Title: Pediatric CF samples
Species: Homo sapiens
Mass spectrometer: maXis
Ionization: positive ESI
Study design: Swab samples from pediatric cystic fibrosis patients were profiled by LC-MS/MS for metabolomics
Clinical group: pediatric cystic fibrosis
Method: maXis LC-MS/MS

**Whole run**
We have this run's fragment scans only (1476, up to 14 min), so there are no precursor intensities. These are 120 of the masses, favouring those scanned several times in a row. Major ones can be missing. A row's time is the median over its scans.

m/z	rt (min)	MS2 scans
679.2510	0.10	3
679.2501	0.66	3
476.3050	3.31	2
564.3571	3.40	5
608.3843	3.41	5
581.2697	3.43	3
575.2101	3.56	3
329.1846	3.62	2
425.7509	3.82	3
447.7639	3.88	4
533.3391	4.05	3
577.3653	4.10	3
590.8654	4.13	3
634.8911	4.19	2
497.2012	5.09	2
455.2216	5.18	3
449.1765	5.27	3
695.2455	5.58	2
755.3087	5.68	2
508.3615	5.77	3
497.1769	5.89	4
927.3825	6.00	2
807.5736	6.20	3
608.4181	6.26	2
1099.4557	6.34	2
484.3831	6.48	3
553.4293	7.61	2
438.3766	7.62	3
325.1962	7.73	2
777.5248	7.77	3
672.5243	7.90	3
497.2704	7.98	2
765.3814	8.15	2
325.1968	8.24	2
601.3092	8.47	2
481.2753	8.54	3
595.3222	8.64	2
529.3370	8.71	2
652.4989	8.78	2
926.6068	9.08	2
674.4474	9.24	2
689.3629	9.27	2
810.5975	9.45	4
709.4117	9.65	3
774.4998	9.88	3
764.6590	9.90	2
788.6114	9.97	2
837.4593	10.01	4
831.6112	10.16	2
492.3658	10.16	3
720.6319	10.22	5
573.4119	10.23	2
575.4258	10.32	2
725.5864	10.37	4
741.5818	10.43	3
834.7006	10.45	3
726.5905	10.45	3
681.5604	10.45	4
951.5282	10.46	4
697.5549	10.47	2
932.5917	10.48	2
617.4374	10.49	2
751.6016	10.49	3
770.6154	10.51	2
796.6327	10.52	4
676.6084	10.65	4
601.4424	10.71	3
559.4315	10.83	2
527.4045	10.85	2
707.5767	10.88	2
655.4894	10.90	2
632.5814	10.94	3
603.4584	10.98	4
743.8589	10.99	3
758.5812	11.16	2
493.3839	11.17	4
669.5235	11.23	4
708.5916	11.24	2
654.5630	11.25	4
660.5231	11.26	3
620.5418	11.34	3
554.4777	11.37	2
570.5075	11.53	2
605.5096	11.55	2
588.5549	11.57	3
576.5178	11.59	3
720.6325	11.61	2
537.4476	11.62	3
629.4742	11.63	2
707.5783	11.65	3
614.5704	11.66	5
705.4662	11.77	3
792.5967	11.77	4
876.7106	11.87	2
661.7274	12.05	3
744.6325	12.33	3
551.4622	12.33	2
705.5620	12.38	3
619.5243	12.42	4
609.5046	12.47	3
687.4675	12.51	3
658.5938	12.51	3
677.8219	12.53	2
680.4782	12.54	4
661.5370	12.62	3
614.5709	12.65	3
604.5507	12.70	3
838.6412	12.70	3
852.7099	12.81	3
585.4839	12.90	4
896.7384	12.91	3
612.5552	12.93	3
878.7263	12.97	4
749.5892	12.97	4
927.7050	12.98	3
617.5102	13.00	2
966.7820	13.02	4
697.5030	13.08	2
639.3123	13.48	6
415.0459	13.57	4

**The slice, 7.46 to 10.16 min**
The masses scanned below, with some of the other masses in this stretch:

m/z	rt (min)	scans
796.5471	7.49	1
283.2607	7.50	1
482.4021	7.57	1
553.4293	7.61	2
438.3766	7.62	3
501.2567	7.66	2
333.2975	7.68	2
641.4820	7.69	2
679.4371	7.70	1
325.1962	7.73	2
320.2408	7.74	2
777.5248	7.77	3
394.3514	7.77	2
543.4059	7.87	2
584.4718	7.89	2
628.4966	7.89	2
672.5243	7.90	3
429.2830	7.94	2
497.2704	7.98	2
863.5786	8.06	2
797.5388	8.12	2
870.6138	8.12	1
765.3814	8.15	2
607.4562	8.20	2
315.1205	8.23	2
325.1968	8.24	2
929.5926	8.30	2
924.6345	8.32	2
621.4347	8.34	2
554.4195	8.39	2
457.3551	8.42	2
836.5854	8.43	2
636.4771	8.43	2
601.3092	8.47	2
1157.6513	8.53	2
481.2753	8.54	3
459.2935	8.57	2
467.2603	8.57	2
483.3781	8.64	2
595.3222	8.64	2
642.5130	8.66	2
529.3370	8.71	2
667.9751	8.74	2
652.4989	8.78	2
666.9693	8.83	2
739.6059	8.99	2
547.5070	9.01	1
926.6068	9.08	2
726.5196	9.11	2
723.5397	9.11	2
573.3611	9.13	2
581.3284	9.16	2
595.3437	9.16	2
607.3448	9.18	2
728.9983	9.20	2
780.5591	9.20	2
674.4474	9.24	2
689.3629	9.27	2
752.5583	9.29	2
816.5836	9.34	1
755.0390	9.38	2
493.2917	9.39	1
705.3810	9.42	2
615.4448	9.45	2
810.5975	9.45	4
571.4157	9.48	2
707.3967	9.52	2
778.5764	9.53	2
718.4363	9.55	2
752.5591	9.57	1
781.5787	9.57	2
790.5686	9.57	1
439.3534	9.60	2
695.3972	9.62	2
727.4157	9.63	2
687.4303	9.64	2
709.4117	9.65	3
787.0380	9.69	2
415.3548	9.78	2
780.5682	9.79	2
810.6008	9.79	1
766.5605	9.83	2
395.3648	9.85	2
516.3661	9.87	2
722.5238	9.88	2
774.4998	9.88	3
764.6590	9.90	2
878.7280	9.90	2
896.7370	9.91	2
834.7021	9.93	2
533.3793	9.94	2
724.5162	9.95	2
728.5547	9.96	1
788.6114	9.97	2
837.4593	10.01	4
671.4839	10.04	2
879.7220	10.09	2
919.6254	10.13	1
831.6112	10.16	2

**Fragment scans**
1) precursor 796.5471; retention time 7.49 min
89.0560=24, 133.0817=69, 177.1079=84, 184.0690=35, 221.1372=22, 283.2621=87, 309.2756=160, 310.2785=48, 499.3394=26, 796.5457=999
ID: Ion formula probably C44H79NO9P+. This scan alone may not settle the call.

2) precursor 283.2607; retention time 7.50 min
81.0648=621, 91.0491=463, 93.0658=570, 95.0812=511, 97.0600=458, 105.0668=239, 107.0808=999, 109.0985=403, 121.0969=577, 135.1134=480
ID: Ion formula probably C18H35O2+. This scan alone may not settle the call. Much of the strong signal is not assigned to this ion.

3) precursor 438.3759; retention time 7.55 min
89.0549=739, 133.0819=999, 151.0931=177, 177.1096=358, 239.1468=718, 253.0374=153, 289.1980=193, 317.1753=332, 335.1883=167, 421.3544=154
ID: Ion formula probably C23H52NO6+. This scan alone may not settle the call. Much of the strong signal is not assigned to this ion.

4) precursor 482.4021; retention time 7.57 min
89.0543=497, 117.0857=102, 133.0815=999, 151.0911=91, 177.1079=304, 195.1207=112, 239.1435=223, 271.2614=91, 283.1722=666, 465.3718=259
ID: Ion formula C25H56NO7+; adduct and structure open. This scan alone may not settle the call. Much of the strong signal is not assigned to this ion.

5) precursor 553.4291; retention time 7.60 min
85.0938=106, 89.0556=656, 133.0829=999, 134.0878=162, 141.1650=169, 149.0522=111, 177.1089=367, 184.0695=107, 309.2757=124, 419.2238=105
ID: Ion formula probably C29H61O9+. Much of the strong signal is not assigned to this ion.

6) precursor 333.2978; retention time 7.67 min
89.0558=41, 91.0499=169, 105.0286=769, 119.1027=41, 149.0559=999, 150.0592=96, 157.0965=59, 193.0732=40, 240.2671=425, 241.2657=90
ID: Ion formula probably C19H41O4+. This scan alone may not settle the call. Much of the strong signal is not assigned to this ion.

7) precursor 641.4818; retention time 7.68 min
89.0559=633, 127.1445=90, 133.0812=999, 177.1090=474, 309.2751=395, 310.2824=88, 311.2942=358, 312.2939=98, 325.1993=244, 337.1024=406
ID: Ion formula probably C33H69O11+. This scan alone may not settle the call. Much of the strong signal is not assigned to this ion.

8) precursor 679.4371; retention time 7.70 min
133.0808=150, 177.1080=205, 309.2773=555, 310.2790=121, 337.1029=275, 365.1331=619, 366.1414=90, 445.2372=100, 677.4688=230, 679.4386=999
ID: Ion formula probably C33H68KO11+. This ion alone may not settle the call.

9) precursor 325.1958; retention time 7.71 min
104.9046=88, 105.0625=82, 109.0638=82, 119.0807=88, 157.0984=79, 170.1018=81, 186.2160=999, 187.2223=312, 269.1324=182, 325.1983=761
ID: Ion formula probably C16H30NaO5+. This ion alone may not settle the call. Much of the strong signal is not assigned to this ion.

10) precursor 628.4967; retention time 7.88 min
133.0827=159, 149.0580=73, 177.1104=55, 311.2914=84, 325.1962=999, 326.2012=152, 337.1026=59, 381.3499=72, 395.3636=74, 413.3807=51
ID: Ion formula probably C32H70NO10+. This spectrum alone may not be enough to confirm it.

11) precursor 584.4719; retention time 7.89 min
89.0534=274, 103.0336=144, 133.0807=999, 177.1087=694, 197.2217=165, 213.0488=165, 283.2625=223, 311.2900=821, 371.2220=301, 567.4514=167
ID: Ion C30H66NO9+, likely [M+NH4]+ of C30H62O9; structure open. Much of the strong signal is not assigned to this ion.

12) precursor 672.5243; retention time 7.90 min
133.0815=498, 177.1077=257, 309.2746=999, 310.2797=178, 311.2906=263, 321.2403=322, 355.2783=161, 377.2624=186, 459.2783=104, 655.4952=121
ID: Ion formula probably C34H74NO11+. This scan alone may not settle the call. Much of the strong signal is not assigned to this ion.

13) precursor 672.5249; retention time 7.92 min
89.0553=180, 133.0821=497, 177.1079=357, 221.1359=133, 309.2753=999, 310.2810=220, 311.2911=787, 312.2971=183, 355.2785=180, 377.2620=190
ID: Ion formula probably C34H74NO11+. This scan alone may not settle the call. Much of the strong signal is not assigned to this ion.

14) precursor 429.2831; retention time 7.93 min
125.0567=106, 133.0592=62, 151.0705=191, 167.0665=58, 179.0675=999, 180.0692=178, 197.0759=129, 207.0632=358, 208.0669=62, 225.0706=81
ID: Ion formula probably C23H41O7+. This scan alone may not settle the call. Much of the strong signal is not assigned to this ion.

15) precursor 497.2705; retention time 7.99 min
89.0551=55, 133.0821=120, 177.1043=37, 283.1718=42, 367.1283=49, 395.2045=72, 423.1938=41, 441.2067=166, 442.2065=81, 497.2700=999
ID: Ion formula C24H42NaO9+; adduct and structure open. This ion alone may not settle the call.

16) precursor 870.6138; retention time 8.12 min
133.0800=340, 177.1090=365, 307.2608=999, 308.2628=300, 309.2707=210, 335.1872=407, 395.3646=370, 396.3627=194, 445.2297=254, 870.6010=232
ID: Ion formula probably C42H89NNaO15+. This ion alone may not settle the call. Confidence 0.61.
Peak formulas, by exact mass: 335.1872 = C22H25NO2+•; 396.3627 = C28H46N+; 445.2297 = C21H35NO9+•; 870.6010 = C42H89NNaO15+ (precursor)

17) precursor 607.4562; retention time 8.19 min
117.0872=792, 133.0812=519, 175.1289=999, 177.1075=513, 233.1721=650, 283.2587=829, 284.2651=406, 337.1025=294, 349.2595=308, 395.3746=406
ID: Ion formula probably C36H63O7+. This scan alone may not settle the call. Much of the strong signal is not assigned to this ion.

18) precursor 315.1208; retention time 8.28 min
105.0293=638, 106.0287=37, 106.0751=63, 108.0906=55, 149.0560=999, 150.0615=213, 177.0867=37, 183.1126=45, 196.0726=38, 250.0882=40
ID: Ion formula C18H19O5+; adduct and structure open. This scan alone may not settle the call. Much of the strong signal is not assigned to this ion.

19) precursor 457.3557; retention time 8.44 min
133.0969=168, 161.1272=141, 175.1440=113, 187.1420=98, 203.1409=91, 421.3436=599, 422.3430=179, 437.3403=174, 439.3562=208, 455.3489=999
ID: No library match. Formula: undetermined. By mass alone: 133.0969 C5H13N2O2+.

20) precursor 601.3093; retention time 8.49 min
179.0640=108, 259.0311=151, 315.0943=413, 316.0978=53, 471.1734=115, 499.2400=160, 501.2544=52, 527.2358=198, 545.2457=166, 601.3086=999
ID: Ion C28H51NaO10P+, likely [M+Na]+ of C28H51O10P; structure open. Confidence 0.85.
Peak formulas, by exact mass: 315.0943 = C12H21NaO6P+; 471.1734 = C20H33NaO9P+; 499.2400 = C23H41NaO8P+; 527.2358 = C24H41NaO9P+; 545.2457 = C24H43NaO10P+; 601.3086 = C28H51NaO10P+ (precursor)

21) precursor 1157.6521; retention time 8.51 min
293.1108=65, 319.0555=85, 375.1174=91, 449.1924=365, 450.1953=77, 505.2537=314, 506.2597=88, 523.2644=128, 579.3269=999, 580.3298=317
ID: Appears at about the same time as scan 20, and together they fit one molecule, C28H51O10P, as [M+Na]+ there and [2M+H]+ here. The ion is then C56H103O20P2+.

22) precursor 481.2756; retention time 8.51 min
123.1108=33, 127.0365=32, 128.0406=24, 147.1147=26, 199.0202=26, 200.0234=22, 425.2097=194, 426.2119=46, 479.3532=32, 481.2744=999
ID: Ion formula probably C24H42NaO8+. This ion alone may not settle the call.

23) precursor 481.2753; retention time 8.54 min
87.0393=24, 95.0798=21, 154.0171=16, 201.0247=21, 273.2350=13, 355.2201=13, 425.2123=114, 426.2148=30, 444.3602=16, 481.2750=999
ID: Ion formula C24H42NaO8+; adduct and structure open. This ion alone may not settle the call.

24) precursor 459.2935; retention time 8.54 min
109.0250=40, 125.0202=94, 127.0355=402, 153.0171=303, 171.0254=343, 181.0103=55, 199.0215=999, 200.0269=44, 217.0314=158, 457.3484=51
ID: Ion formula C24H43O8+; adduct and structure open. This scan alone may not settle the call. Much of the strong signal is not assigned to this ion.

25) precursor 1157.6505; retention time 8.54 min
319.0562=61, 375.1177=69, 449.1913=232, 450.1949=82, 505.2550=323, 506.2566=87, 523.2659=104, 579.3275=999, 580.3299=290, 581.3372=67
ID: Elutes with scan 20, and together they fit one molecule, C28H51O10P, as [M+Na]+ there and [2M+H]+ here. So this ion is probably C56H103O20P2+.

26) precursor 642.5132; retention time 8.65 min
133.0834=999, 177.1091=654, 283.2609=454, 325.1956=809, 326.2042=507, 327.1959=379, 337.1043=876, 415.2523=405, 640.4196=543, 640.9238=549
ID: Ion C33H72NO10+, likely [M+NH4]+ of C33H68O10; structure open. Much of the strong signal is not assigned to this ion.

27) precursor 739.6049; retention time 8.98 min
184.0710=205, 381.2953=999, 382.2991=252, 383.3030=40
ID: Ion formula C42H84NaO8+; adduct and structure open. Confidence 0.96.
Peak formulas, by exact mass: 381.2953 = C21H42NaO4+

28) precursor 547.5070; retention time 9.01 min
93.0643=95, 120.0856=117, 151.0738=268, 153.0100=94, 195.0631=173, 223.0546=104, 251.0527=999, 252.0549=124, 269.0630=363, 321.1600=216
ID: Ion formula probably C36H67O3+. This ion alone may not settle the call. Much of the strong signal is not assigned to this ion.

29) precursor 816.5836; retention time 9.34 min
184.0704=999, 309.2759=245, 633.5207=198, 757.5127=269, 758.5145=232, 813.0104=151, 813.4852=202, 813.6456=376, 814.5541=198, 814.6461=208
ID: Ion formula probably C46H84NNaO7P+. This ion alone may not settle the call. Confidence 0.55.
Peak formulas, by exact mass: 309.2759 = C18H38NaO2+; 757.5127 = C43H75NaO7P+

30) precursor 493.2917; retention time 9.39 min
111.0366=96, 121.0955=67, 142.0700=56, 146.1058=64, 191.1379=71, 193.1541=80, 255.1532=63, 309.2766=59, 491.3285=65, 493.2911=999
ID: Ion formula probably C29H42NaO5+. This ion alone may not settle the call.

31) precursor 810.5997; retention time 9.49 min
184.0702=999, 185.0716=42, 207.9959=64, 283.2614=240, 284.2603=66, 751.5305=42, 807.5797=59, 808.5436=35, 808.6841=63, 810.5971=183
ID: Ion formula C46H85NO8P+; adduct and structure open.

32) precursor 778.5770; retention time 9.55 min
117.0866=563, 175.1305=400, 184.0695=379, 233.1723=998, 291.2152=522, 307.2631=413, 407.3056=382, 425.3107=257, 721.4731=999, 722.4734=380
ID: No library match. Formula: undetermined.

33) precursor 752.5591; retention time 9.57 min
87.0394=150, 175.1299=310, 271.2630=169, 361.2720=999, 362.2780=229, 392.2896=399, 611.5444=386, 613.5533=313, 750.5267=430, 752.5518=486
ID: Ion formula probably C43H79NO7P+.

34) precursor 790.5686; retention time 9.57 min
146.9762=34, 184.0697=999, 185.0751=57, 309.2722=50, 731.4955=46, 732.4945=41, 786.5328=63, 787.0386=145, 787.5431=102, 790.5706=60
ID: Ion formula probably C44H82NNaO7P+. Confidence 0.82. Likely class: Glycerophospholipids.
Peak formulas, by exact mass: 731.4955 = C41H73NaO7P+; 732.4945 = C40H72NNaO7P+; 790.5706 = C44H82NNaO7P+ (precursor)

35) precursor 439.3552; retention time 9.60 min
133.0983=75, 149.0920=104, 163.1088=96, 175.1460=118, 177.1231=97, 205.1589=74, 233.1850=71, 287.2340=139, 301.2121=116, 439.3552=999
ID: Ion formula C30H47O2+; adduct and structure open.

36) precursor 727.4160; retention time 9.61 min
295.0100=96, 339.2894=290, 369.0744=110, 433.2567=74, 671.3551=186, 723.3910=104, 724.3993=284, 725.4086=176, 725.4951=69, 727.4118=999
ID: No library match. Formula: undetermined. Losses from the precursor: C4H8 to 671.3551.

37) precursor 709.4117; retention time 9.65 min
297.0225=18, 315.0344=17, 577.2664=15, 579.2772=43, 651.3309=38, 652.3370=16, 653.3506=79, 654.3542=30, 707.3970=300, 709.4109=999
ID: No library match. Formula candidates: C31H66O15P+, score 0.13. Losses from the precursor: C4H8 to 653.3506.

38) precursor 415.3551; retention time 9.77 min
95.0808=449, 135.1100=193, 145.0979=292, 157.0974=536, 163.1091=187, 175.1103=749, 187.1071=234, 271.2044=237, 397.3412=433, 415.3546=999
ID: Ion formula C28H47O2+; adduct and structure open. Much of the strong signal is not assigned to this ion.

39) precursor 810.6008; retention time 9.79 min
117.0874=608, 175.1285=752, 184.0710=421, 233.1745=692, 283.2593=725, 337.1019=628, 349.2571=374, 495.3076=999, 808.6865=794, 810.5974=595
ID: Ion formula probably C46H85NO8P+. This scan alone may not settle the call.

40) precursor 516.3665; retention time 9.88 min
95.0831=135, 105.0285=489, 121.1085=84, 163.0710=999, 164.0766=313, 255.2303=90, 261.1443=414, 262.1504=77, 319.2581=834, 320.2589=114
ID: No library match. Formula: undetermined.

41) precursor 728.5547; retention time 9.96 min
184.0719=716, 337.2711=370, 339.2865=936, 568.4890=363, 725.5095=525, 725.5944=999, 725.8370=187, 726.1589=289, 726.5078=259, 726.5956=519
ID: Ion formula probably C41H79NO7P+.

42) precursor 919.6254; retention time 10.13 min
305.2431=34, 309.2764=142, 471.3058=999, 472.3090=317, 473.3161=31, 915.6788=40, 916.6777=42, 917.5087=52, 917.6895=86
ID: Ion formula C54H88NaO10+; adduct and structure open. Confidence 0.94. Likely class: Steroids and steroid derivatives.
Peak formulas, by exact mass: 471.3058 = C27H44NaO5+

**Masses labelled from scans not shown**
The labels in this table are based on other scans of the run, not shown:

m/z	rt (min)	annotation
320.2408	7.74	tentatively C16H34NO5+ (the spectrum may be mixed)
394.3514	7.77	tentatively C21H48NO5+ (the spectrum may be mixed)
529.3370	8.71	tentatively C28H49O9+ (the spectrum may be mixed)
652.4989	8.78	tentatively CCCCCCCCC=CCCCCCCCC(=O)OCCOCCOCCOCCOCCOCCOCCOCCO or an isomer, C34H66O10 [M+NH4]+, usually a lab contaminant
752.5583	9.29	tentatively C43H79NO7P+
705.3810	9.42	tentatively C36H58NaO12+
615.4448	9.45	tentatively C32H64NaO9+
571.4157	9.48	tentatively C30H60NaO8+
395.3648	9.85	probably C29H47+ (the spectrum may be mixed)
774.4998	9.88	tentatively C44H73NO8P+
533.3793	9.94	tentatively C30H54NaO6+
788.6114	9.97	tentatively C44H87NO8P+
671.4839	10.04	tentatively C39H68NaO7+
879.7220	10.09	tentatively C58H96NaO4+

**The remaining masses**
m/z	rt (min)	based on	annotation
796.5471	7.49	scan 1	tentatively C44H79NO9P+
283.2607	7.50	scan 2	tentatively C18H35O2+ (the spectrum may be mixed)
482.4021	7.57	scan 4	probably C25H56NO7+ (the spectrum may be mixed)
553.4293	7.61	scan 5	tentatively C29H61O9+ (the spectrum may be mixed)
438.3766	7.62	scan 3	tentatively C23H52NO6+ (the spectrum may be mixed)
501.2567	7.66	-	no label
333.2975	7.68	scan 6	tentatively C19H41O4+ (the spectrum may be mixed)
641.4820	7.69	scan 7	tentatively C33H69O11+ (the spectrum may be mixed)
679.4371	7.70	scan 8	tentatively C33H68KO11+
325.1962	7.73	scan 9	tentatively C16H30NaO5+ (the spectrum may be mixed)
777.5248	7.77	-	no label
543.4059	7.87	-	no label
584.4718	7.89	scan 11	probably C30H62O9 [M+NH4]+ (the spectrum may be mixed), in a PEG-type series, so probably a contaminant
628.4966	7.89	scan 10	tentatively C32H70NO10+, in a PEG-type series, so probably a contaminant
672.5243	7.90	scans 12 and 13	tentatively C34H74NO11+ (the spectrum may be mixed), in a PEG-type series, so probably a contaminant
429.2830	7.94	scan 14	tentatively C23H41O7+ (the spectrum may be mixed)
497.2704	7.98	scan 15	probably C24H42NaO9+
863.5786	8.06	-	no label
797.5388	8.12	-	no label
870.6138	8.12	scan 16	tentatively C42H89NNaO15+
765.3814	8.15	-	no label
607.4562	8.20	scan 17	tentatively C36H63O7+ (the spectrum may be mixed)
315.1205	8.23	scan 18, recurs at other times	probably C18H19O5+ (the spectrum may be mixed) (perhaps background, or a peak's tail)
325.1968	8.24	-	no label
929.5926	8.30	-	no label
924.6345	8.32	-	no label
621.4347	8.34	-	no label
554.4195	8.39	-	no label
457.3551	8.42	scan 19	no label
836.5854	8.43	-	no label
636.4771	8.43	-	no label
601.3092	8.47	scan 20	probably C28H51O10P [M+Na]+
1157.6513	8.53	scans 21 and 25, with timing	probably [2M+H]+ of the molecule that gives 601.3092 (C28H51O10P)
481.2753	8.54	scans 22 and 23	tentatively C24H42NaO8+
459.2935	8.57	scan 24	probably C24H43O8+ (the spectrum may be mixed)
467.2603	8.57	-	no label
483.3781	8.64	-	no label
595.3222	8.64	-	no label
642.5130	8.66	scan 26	probably C33H68O10 [M+NH4]+ (the spectrum may be mixed)
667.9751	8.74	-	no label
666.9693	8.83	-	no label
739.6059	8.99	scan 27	C42H84NaO8+
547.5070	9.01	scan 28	tentatively C36H67O3+ (the spectrum may be mixed)
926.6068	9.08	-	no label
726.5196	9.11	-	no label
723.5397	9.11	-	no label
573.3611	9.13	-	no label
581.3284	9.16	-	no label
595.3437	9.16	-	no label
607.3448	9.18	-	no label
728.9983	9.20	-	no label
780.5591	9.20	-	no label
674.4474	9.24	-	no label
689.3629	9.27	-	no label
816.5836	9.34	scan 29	tentatively C46H84NNaO7P+
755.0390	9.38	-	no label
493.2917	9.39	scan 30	tentatively C29H42NaO5+
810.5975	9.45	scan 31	probably C46H85NO8P+
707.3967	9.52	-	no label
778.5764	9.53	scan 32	no label
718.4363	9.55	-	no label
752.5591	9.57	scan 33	tentatively C43H79NO7P+
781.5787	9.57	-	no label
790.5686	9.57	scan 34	tentatively C44H82NNaO7P+
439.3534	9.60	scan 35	probably C30H47O2+
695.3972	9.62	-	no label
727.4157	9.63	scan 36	no label
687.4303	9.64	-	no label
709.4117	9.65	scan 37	no label
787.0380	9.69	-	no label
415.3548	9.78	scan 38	probably C28H47O2+ (the spectrum may be mixed)
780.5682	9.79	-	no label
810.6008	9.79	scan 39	tentatively C46H85NO8P+
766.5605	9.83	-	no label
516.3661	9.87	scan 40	no label
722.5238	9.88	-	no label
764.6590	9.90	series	likely a PEG-type polymer or detergent, in a series 44.026 Da apart in neutral mass
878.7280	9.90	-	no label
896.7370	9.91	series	likely a PEG-type polymer or detergent, in a series 44.026 Da apart in neutral mass
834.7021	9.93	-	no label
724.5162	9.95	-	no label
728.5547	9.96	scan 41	tentatively C41H79NO7P+
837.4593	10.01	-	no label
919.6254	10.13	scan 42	C54H88NaO10+
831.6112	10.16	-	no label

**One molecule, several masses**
- At 8.47 min, 2 masses probably come from one molecule, C28H51O10P: 601.3092 [M+Na]+ and 1157.6513 [2M+H]+.